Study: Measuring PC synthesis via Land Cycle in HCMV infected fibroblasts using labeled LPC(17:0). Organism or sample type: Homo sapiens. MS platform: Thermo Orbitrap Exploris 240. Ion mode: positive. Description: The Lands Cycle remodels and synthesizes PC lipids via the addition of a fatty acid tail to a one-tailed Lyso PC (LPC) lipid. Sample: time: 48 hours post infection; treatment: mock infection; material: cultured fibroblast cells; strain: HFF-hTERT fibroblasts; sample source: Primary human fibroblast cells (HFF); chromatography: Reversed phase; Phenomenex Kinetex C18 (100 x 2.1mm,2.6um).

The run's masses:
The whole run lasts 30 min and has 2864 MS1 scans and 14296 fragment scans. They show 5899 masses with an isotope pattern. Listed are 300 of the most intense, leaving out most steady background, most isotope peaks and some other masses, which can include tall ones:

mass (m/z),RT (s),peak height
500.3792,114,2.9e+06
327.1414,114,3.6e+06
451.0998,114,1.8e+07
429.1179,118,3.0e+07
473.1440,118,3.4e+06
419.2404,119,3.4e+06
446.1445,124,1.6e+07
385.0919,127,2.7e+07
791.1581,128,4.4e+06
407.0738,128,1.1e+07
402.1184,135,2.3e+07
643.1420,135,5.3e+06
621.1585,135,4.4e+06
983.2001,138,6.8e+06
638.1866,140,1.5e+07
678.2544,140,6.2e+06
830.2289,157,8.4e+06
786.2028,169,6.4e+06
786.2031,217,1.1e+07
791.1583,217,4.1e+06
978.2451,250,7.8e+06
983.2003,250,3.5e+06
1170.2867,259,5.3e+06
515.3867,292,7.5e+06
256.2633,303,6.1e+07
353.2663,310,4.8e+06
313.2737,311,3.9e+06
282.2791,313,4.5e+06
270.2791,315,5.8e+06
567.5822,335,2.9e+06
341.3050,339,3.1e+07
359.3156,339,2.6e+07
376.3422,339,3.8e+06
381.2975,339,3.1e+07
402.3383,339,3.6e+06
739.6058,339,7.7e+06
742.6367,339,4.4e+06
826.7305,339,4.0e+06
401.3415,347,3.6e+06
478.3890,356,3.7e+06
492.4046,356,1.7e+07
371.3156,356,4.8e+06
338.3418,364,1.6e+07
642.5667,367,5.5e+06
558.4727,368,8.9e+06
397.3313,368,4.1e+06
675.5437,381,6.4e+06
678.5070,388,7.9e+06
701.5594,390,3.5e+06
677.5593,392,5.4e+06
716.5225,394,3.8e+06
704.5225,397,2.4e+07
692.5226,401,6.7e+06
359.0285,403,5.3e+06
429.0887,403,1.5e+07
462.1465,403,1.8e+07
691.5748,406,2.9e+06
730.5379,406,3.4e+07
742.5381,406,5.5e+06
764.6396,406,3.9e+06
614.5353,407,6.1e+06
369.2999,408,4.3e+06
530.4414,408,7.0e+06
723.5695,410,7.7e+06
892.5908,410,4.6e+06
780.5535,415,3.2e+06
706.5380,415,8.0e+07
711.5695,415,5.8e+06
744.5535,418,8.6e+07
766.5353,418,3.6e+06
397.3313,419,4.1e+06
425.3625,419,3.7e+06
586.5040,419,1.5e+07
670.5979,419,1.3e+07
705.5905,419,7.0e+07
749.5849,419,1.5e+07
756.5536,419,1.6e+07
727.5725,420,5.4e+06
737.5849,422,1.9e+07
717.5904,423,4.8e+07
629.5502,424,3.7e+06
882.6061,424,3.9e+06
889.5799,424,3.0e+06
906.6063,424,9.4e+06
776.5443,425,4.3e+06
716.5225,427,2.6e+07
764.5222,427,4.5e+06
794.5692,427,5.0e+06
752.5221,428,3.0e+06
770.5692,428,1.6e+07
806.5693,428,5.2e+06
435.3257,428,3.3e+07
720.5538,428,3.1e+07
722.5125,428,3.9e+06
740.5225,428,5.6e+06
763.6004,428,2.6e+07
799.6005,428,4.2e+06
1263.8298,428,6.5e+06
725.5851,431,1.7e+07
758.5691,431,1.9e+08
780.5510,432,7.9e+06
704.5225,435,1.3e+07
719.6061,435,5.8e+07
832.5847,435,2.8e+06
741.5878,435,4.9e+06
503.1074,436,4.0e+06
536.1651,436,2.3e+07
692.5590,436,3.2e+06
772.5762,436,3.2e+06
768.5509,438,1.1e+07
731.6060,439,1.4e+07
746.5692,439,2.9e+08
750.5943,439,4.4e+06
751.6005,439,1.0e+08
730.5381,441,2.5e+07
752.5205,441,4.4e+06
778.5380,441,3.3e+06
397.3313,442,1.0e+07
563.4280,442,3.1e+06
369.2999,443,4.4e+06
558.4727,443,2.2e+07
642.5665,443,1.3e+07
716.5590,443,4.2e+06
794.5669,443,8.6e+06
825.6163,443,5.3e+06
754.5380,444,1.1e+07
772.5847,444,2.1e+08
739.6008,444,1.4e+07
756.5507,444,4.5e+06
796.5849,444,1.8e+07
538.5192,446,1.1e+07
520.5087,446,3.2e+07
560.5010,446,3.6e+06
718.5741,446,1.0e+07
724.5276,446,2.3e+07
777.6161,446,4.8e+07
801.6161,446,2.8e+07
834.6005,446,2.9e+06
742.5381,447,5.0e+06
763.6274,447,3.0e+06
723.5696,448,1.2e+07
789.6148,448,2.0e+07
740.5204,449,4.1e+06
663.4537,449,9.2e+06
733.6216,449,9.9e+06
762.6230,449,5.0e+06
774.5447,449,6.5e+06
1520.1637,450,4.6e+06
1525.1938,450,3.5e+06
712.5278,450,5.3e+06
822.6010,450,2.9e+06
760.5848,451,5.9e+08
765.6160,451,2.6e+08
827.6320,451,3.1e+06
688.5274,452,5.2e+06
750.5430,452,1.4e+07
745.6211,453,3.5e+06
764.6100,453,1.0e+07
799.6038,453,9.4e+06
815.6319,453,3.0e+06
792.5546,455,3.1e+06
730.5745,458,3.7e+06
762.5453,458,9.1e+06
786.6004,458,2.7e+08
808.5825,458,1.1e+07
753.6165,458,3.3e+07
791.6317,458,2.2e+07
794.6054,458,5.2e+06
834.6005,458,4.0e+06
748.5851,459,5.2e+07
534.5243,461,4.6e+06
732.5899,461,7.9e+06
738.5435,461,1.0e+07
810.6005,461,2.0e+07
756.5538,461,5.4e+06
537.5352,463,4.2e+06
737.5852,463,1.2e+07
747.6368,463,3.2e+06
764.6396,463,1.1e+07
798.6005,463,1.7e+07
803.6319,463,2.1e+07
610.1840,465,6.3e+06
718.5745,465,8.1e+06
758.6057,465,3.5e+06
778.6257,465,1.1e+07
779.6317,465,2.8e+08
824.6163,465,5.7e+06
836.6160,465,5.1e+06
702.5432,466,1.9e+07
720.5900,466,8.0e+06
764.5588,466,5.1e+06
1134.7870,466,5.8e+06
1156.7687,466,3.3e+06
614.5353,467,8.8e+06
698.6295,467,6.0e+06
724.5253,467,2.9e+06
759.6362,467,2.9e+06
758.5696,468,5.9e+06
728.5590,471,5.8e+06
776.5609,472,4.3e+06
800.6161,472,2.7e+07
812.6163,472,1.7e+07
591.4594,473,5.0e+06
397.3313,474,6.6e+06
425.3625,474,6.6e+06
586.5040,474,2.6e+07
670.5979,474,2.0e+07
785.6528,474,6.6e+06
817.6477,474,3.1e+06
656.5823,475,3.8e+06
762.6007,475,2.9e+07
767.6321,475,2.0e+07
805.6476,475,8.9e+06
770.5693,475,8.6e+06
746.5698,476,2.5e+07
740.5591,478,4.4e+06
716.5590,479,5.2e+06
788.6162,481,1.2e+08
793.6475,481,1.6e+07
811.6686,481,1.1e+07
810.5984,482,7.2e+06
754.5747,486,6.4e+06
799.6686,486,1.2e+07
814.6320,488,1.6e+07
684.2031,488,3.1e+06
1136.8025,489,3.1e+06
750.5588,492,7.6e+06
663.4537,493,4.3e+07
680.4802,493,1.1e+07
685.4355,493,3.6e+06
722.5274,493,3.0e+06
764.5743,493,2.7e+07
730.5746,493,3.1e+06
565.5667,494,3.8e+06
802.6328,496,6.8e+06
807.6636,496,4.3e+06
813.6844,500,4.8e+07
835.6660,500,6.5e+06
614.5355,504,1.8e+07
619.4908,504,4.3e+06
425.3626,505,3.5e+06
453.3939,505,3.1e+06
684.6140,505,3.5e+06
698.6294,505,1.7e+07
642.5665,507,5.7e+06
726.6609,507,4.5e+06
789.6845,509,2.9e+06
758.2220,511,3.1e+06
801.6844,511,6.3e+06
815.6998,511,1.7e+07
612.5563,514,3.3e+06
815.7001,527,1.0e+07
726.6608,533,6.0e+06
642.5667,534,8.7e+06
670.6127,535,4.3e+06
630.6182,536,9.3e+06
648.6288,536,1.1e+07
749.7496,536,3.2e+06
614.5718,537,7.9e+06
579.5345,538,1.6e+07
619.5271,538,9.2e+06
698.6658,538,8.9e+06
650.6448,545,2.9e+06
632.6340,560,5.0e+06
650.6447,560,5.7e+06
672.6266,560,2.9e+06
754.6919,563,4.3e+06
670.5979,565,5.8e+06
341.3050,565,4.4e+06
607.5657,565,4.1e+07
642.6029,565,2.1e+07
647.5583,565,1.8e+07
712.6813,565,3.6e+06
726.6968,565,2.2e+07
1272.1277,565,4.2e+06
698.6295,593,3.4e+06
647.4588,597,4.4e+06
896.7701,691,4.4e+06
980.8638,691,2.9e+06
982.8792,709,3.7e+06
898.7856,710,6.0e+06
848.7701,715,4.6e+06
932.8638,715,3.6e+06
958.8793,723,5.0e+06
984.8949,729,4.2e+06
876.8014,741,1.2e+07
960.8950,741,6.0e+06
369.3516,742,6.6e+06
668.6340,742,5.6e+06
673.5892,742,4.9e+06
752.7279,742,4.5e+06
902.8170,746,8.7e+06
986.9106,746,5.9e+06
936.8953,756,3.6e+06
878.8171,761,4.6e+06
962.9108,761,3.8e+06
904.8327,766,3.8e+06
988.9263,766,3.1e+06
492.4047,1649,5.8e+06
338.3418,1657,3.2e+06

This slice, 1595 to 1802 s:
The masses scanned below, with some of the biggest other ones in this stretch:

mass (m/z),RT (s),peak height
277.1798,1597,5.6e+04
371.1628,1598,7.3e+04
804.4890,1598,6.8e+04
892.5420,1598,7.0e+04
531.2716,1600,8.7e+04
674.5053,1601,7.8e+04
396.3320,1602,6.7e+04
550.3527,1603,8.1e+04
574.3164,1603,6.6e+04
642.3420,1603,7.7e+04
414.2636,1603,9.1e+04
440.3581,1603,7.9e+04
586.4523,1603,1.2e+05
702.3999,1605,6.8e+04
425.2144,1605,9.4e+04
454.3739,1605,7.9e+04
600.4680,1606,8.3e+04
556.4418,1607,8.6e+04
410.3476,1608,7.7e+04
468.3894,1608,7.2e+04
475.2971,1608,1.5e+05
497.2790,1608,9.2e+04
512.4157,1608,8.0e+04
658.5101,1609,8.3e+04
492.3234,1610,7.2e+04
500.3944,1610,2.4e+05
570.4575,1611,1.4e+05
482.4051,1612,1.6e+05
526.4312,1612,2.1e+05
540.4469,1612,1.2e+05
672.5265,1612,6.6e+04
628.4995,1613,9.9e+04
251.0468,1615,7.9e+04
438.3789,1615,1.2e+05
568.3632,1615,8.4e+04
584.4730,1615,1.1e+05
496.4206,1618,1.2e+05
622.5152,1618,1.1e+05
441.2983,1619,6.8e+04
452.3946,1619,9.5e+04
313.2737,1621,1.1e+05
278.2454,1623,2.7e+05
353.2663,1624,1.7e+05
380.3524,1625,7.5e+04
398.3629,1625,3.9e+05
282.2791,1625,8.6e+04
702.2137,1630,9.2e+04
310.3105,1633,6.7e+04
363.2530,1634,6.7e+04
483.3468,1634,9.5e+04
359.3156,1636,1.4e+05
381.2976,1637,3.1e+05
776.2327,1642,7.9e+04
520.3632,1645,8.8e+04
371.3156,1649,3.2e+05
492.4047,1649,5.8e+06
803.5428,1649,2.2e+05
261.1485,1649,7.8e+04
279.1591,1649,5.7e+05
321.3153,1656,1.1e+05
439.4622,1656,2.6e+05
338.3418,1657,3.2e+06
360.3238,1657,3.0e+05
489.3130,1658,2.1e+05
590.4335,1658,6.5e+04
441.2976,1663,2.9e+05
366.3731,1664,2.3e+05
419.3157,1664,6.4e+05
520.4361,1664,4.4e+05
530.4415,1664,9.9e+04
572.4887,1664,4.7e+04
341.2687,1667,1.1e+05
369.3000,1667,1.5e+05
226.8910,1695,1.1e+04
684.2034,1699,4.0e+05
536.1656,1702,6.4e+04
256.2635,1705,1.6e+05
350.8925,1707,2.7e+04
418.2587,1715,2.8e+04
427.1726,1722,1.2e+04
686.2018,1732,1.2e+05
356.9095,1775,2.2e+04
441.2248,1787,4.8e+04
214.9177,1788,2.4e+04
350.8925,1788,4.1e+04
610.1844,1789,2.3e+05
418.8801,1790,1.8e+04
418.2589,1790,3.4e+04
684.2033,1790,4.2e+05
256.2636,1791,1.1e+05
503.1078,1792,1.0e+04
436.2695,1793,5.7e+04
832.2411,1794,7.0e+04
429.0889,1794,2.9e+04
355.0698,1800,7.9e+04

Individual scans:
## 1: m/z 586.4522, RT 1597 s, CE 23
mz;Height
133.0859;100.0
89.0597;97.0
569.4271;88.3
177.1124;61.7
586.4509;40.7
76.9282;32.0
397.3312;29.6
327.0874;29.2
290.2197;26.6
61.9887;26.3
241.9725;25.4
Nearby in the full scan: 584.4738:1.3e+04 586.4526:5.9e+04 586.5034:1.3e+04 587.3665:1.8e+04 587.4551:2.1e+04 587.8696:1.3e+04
Likely formula C29H60O10 ([M+NH4]+, ion C29H64NO10+). Class: Organooxygen compounds.
Candidates for C29H60O10 [M+NH4]+, with the chance of each:
- CCCCCCCCCCCOCCOCCOCCOCCOCCOCCOCCOCCOCCO 45%
- not listed 55%
Peak assignments:
- m/z 586.4509 C29H64NO10+ precursor
- m/z 569.4271 C29H61O10+
- m/z 177.1124 C8H17O4+
- m/z 133.0859 C6H13O3+
- m/z 89.0597 C4H9O2+

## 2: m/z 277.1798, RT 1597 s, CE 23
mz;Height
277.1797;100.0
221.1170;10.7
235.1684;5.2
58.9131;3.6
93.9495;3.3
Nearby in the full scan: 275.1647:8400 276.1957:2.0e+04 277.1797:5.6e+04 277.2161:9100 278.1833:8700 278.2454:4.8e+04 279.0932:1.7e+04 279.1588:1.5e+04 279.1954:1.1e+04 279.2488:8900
Composition C17H25O3+; not identified further.
Peak assignments:
- m/z 277.1797 C17H25O3+ precursor
- m/z 235.1684 C15H23O2+
- m/z 221.1170 C13H17O3+

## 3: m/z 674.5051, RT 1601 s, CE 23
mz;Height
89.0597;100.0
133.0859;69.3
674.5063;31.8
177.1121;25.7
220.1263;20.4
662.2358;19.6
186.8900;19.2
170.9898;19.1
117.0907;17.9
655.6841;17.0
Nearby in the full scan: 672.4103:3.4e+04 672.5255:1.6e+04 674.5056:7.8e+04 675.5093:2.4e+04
Likely formula C33H68O12 ([M+NH4]+, ion C33H72NO12+). Class: Organooxygen compounds.
Candidates for C33H68O12 [M+NH4]+, with the chance of each:
- CCCCCCCCCCCOCCOCCOCCOCCOCCOCCOCCOCCOCCOCCOCCO 51%
- not listed 49%
Peak assignments:
- m/z 674.5063 C33H72NO12+ precursor
- m/z 177.1121 C8H17O4+
- m/z 133.0859 C6H13O3+
- m/z 117.0907 C6H13O2+
- m/z 89.0597 C4H9O2+

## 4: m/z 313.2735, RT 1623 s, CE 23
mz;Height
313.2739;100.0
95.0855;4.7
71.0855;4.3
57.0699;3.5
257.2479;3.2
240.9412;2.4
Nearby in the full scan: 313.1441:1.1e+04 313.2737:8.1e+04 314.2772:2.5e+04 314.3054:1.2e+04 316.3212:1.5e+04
Composition C19H37O3+; not identified further.
Peak assignments:
- m/z 313.2739 C19H37O3+ precursor
- m/z 257.2479 C16H33O2+
- m/z 95.0855 C7H11+
- m/z 71.0855 C5H11+
- m/z 57.0699 C4H9+

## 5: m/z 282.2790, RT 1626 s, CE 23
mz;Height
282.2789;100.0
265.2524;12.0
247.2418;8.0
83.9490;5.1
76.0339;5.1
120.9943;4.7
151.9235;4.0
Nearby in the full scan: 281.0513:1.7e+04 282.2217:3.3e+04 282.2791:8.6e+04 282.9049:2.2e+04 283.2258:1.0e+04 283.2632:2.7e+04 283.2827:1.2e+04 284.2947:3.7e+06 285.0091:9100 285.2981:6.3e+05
Composition C18H36NO+; not identified further. May be an in-source fragment.
Peak assignments:
- m/z 282.2789 C18H36NO+ precursor
- m/z 265.2524 C18H33O+
- m/z 247.2418 C18H31+

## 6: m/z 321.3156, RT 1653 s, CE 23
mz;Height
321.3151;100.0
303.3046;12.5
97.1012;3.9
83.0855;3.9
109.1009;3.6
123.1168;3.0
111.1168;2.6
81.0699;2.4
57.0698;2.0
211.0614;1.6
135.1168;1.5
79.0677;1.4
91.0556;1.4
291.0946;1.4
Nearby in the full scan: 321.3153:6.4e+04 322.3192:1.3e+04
Composition C22H41O+; not identified further.
Peak assignments:
- m/z 321.3151 C22H41O+ precursor
- m/z 303.3046 C22H39+
- m/z 135.1168 C10H15+
- m/z 123.1168 C9H15+
- m/z 111.1168 C8H15+
- m/z 109.1009 C8H13+
- m/z 97.1012 C7H13+
- m/z 83.0855 C6H11+
- m/z 81.0699 C6H9+
- m/z 57.0698 C4H9+

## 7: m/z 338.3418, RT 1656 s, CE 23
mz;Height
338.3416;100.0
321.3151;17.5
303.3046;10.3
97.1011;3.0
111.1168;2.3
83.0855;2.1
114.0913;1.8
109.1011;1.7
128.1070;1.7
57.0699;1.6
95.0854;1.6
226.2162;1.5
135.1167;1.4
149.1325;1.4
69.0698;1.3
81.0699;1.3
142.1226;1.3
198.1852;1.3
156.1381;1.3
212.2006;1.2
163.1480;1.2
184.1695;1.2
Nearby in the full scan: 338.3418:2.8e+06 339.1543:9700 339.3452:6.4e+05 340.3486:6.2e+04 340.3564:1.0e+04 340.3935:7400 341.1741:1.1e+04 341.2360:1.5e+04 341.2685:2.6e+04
Likely formula C22H43NO ([M+H]+, ion C22H44NO+). Class: Fatty Acyls.
Peak assignments:
- m/z 338.3416 C22H44NO+ precursor
- m/z 321.3151 C22H41O+
- m/z 303.3046 C22H39+
- m/z 226.2162 C14H28NO+
- m/z 212.2006 C13H26NO+
- m/z 198.1852 C12H24NO+
- m/z 184.1695 C11H22NO+
- m/z 163.1480 C12H19+
- m/z 156.1381 C9H18NO+
- m/z 149.1325 C11H17+
- m/z 142.1226 C8H16NO+
- m/z 135.1167 C10H15+
- m/z 128.1070 C7H14NO+
- m/z 114.0913 C6H12NO+
- m/z 111.1168 C8H15+
- m/z 109.1011 C8H13+
- m/z 97.1011 C7H13+
- m/z 95.0854 C7H11+
- m/z 83.0855 C6H11+
- m/z 81.0699 C6H9+
- m/z 69.0698 C5H9+
- m/z 57.0699 C4H9+

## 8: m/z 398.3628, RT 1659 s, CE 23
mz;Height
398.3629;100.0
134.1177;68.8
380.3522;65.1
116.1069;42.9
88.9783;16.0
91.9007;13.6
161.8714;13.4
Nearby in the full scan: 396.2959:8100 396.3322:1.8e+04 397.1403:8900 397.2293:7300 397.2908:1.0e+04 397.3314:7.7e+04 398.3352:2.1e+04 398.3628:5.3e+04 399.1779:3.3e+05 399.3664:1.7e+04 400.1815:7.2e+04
Likely formula C24H47NO3 ([M+H]+, ion C24H48NO3+). Class: Fatty Acyls.
Peak assignments:
- m/z 398.3629 C24H48NO3+ precursor
- m/z 380.3522 C24H46NO2+
- m/z 134.1177 C6H16NO2+
- m/z 116.1069 C6H14NO+

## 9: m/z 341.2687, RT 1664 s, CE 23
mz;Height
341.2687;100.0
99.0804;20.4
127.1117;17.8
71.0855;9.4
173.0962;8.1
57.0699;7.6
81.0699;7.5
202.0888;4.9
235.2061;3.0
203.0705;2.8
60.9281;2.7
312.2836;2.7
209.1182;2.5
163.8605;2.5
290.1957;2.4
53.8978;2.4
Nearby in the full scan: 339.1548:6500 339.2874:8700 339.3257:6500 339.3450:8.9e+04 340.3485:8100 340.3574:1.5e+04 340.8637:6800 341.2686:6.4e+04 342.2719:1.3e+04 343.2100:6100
Composition C20H37O4+; not identified further.
Peak assignments:
- m/z 341.2687 C20H37O4+ precursor
- m/z 235.2061 C16H27O+
- m/z 173.0962 C12H13O+
- m/z 127.1117 C8H15O+
- m/z 99.0804 C6H11O+
- m/z 81.0699 C6H9+
- m/z 71.0855 C5H11+
- m/z 57.0699 C4H9+

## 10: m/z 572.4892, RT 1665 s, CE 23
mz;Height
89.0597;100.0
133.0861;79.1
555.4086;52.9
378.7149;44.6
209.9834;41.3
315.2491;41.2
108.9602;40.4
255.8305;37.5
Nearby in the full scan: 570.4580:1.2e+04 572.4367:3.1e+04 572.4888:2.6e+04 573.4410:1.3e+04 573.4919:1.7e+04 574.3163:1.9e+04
Composition C33H66NO6+; not identified further. A better scan would help confirm this. Much of the strong signal is not assigned to this ion. The spectrum may be mixed.

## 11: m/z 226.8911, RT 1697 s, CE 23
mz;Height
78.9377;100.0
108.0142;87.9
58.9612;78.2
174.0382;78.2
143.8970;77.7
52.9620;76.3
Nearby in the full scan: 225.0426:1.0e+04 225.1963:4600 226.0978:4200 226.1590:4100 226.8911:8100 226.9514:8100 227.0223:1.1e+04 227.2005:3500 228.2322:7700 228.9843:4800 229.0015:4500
Reads as inorganic or metal-containing ion. The spectrum may be mixed.

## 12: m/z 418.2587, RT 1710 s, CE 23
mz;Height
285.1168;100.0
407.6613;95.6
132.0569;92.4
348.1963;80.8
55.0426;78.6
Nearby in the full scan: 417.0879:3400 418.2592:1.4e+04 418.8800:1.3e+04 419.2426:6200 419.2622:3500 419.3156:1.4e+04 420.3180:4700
Tentative composition C24H36NO5+.
Peak assignments:
- m/z 348.1963 C23H26NO2+
- m/z 132.0569 C9H8O+•

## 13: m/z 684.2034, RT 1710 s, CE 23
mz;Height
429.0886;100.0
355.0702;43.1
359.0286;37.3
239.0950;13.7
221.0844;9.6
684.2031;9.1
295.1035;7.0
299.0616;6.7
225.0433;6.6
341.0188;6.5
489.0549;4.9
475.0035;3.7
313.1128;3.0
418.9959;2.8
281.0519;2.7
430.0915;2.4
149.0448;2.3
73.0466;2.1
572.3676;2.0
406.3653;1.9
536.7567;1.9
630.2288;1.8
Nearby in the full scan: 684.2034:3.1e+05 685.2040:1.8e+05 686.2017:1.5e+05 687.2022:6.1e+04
Reads as siloxane background ion.

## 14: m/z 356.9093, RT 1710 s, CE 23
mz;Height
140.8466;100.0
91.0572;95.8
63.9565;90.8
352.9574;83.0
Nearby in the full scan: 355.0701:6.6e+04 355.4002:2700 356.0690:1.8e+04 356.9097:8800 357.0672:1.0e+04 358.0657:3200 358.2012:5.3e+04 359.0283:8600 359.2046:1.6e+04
Reads as inorganic or metal-containing ion. The spectrum may be mixed.

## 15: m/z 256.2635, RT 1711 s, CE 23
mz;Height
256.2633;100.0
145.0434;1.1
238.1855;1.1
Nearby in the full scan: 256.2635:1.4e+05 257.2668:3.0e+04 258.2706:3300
Tentative composition C16H34NO+. A better scan would help confirm this.

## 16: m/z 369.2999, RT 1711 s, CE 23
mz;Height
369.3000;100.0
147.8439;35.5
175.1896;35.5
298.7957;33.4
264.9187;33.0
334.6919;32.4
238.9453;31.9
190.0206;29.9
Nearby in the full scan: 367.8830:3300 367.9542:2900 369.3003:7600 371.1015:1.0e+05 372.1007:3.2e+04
Tentative composition C22H41O4+. A better scan would help confirm this. Much of the strong signal is not assigned to this ion.

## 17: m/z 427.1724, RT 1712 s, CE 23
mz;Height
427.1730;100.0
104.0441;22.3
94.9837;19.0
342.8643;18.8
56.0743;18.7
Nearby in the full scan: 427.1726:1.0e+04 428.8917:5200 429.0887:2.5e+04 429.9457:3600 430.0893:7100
Tentative composition C22H28NaO7+. This ion alone may not settle the call.

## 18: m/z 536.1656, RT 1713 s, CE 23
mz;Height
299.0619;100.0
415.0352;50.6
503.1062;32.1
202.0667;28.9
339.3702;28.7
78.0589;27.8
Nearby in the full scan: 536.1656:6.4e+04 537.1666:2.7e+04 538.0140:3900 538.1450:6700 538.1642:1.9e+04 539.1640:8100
Reads as siloxane background ion.

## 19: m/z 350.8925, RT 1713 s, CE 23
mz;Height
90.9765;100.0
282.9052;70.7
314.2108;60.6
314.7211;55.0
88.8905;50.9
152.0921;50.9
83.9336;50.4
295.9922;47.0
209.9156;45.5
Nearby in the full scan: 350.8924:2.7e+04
Reads as inorganic or metal-containing ion.

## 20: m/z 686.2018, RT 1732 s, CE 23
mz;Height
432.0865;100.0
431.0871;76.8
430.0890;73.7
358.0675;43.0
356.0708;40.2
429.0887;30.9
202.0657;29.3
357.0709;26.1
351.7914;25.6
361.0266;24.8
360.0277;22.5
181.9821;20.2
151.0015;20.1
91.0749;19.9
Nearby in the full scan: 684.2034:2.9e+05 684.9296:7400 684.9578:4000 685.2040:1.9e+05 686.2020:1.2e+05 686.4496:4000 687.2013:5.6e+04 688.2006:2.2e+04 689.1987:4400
Not annotated.

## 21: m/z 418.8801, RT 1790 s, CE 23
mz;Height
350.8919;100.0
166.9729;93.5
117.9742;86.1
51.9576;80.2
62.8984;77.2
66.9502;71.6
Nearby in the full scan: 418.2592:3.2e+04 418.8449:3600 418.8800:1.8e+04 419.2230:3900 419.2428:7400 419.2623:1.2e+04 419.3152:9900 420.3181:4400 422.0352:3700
Reads as inorganic or metal-containing ion. The spectrum may be mixed.

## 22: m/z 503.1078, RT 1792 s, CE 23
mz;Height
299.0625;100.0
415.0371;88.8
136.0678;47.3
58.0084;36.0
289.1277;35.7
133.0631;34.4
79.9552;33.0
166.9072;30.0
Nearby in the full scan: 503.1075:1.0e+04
Reads as siloxane background ion. A better scan would help confirm this.

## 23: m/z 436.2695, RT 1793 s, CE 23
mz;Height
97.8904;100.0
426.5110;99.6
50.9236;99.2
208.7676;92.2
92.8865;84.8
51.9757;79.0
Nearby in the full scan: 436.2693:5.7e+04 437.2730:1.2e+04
Tentative composition C24H38NO6+. A better scan would help confirm this. Much of the strong signal is not assigned to this ion.

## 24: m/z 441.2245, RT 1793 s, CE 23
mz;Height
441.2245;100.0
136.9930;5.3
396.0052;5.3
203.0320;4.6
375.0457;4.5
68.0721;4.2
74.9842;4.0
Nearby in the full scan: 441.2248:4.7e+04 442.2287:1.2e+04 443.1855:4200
Tentative composition C24H34NaO6+. This ion alone may not settle the call.

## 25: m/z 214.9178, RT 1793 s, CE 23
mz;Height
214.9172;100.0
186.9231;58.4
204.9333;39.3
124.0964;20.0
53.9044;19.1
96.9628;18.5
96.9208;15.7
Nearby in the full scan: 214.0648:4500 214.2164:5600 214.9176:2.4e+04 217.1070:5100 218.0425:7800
Reads as inorganic or metal-containing ion.

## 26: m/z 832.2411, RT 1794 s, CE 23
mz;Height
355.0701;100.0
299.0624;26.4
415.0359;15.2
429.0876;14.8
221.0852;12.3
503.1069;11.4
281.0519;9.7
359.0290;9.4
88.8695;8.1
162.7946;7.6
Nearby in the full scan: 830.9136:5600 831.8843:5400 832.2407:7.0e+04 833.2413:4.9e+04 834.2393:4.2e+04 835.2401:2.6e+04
Reads as siloxane background ion.

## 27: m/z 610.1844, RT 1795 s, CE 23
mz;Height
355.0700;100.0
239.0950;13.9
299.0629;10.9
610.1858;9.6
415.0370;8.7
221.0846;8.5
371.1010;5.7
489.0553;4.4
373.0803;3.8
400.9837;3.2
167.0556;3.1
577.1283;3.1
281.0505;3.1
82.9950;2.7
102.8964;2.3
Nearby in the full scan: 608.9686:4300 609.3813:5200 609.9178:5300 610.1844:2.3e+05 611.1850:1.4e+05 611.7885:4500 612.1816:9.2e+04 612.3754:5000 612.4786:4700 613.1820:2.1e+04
Reads as siloxane background ion.

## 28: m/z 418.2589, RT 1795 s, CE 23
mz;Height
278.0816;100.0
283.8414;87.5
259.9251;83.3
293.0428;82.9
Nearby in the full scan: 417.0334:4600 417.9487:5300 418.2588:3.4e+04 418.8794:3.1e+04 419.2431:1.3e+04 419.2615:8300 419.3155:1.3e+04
Tentative composition C24H36NO5+. Much of the strong signal is not assigned to this ion. The spectrum may be mixed.

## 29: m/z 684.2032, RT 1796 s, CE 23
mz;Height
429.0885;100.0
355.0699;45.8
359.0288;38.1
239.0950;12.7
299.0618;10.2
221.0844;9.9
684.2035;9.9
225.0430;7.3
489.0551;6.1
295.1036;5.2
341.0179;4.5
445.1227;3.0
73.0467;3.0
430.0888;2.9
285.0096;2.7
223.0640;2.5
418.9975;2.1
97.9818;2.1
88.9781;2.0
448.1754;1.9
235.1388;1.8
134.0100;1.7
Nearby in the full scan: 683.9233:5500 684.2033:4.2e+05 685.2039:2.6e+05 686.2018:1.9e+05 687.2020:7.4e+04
Reads as siloxane background ion.

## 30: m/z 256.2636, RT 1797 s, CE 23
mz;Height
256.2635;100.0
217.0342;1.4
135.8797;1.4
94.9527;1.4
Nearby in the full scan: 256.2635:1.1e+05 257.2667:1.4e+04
Tentative composition C16H34NO+.

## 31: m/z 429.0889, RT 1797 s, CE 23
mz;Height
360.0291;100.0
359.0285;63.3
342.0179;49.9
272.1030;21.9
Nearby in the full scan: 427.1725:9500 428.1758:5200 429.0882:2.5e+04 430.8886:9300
Reads as siloxane background ion. A better scan would help confirm this.

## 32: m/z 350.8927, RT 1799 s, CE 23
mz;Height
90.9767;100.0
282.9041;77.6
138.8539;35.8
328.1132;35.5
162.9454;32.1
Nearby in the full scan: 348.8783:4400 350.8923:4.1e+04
Reads as inorganic or metal-containing ion.

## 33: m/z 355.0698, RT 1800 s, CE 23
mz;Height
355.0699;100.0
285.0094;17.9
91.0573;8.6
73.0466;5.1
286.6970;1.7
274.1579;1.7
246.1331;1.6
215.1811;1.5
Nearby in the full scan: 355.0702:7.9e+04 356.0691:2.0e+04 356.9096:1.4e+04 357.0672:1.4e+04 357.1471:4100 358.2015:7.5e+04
Reads as siloxane background ion.

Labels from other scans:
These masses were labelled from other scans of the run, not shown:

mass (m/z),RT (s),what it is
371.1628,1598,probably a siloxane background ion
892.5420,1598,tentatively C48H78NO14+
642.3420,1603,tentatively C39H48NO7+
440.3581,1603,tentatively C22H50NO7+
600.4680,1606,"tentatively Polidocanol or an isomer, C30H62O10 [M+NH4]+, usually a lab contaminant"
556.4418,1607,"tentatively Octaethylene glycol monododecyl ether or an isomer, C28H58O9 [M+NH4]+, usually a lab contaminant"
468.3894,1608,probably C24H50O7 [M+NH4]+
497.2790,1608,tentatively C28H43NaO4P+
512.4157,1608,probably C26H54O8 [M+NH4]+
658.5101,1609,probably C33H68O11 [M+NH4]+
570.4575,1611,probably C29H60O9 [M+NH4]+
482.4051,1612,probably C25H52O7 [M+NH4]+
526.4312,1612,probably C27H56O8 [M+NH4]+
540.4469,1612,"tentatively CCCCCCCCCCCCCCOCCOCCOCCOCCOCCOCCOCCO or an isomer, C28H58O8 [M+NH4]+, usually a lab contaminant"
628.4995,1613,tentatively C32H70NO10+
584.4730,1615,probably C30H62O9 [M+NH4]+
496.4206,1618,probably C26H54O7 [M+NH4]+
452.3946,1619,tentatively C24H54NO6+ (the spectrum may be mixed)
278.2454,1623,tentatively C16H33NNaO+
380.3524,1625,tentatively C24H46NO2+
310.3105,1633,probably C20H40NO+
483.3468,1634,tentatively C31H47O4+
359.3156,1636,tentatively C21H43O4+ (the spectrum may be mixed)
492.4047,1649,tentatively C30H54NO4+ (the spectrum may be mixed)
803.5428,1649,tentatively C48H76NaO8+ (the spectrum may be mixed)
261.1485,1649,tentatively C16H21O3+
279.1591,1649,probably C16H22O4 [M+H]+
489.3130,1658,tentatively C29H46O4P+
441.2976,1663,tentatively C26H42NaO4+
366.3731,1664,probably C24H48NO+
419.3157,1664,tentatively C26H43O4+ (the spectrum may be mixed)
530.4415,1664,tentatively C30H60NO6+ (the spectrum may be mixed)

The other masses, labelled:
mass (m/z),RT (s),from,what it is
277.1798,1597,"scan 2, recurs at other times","C17H25O3+ (perhaps background, or a peak's tail)"
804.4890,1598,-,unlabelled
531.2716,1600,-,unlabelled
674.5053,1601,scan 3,probably C33H68O12 [M+NH4]+
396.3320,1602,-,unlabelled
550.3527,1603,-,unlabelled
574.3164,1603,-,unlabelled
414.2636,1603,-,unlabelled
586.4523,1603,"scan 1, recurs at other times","probably C29H60O10 [M+NH4]+ (perhaps background, or a peak's tail)"
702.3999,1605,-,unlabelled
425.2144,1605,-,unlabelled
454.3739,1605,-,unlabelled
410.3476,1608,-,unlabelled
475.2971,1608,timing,probably [M+H]+ of the molecule that gives 497.2790 (tentatively C28H43O4P)
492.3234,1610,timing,probably [M+NH4]+ of the molecule that gives 497.2790 (tentatively C28H43O4P)
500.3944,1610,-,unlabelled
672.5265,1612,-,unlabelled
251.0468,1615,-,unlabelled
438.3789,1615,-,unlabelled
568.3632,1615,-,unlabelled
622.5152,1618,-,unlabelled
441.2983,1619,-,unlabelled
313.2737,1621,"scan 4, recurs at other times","C19H37O3+ (perhaps background, or a peak's tail)"
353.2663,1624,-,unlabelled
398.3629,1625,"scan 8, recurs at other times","probably C24H47NO3 [M+H]+ (perhaps background, or a peak's tail)"
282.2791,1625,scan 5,C18H36NO+
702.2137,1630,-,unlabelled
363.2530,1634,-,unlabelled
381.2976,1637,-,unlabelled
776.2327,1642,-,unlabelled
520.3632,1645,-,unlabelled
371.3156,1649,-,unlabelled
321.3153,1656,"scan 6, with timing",probably [M+H-NH3]+ of the molecule that gives 338.3418 (C22H43NO)
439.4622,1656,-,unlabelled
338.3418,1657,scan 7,probably C22H43NO [M+H]+
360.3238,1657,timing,probably [M+Na]+ of the molecule that gives 338.3418 (C22H43NO)
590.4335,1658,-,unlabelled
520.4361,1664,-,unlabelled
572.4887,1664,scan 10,probably C33H66NO6+ (the spectrum may be mixed)
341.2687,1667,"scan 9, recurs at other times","C20H37O4+ (perhaps background, or a peak's tail)"
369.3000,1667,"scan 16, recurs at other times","tentatively C22H41O4+ (the spectrum may be mixed) (perhaps background, or a peak's tail)"
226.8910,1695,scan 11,probably an inorganic or metal-containing ion
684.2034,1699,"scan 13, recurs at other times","probably a siloxane background ion (perhaps background, or a peak's tail)"
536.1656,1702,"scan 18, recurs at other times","probably a siloxane background ion (perhaps background, or a peak's tail)"
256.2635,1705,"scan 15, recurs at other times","tentatively C16H34NO+ (perhaps background, or a peak's tail)"
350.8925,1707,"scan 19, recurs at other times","probably an inorganic or metal-containing ion (perhaps background, or a peak's tail)"
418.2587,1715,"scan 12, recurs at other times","tentatively C24H36NO5+ (perhaps background, or a peak's tail)"
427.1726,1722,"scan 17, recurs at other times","tentatively C22H28NaO7+ (perhaps background, or a peak's tail)"
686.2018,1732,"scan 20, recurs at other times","unlabelled (perhaps background, or a peak's tail)"
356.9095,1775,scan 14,probably an inorganic or metal-containing ion
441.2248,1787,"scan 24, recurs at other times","tentatively C24H34NaO6+ (perhaps background, or a peak's tail)"
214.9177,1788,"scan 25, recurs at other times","probably an inorganic or metal-containing ion (perhaps background, or a peak's tail)"
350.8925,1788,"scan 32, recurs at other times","probably an inorganic or metal-containing ion (perhaps background, or a peak's tail)"
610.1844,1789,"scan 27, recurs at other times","probably a siloxane background ion (perhaps background, or a peak's tail)"
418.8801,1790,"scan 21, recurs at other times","probably an inorganic or metal-containing ion (perhaps background, or a peak's tail)"
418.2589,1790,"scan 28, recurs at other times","tentatively C24H36NO5+ (the spectrum may be mixed) (perhaps background, or a peak's tail)"
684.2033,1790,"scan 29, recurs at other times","probably a siloxane background ion (perhaps background, or a peak's tail)"
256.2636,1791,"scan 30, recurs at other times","tentatively C16H34NO+ (perhaps background, or a peak's tail)"
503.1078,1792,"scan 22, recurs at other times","probably a siloxane background ion (perhaps background, or a peak's tail)"
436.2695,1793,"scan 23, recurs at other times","tentatively C24H38NO6+ (the spectrum may be mixed) (perhaps background, or a peak's tail)"
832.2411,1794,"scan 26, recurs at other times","probably a siloxane background ion (perhaps background, or a peak's tail)"
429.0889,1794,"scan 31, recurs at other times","probably a siloxane background ion (perhaps background, or a peak's tail)"
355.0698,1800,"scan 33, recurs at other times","probably a siloxane background ion (perhaps background, or a peak's tail)"

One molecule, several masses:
- At 1608 s, 3 masses probably come from one molecule, C28H43O4P: 497.2790 [M+Na]+, 475.2971 [M+H]+ and 492.3234 [M+NH4]+.
- At 1657 s, 3 masses probably come from one molecule, C22H43NO: 338.3418 [M+H]+, 360.3238 [M+Na]+ and 321.3153 [M+H-NH3]+.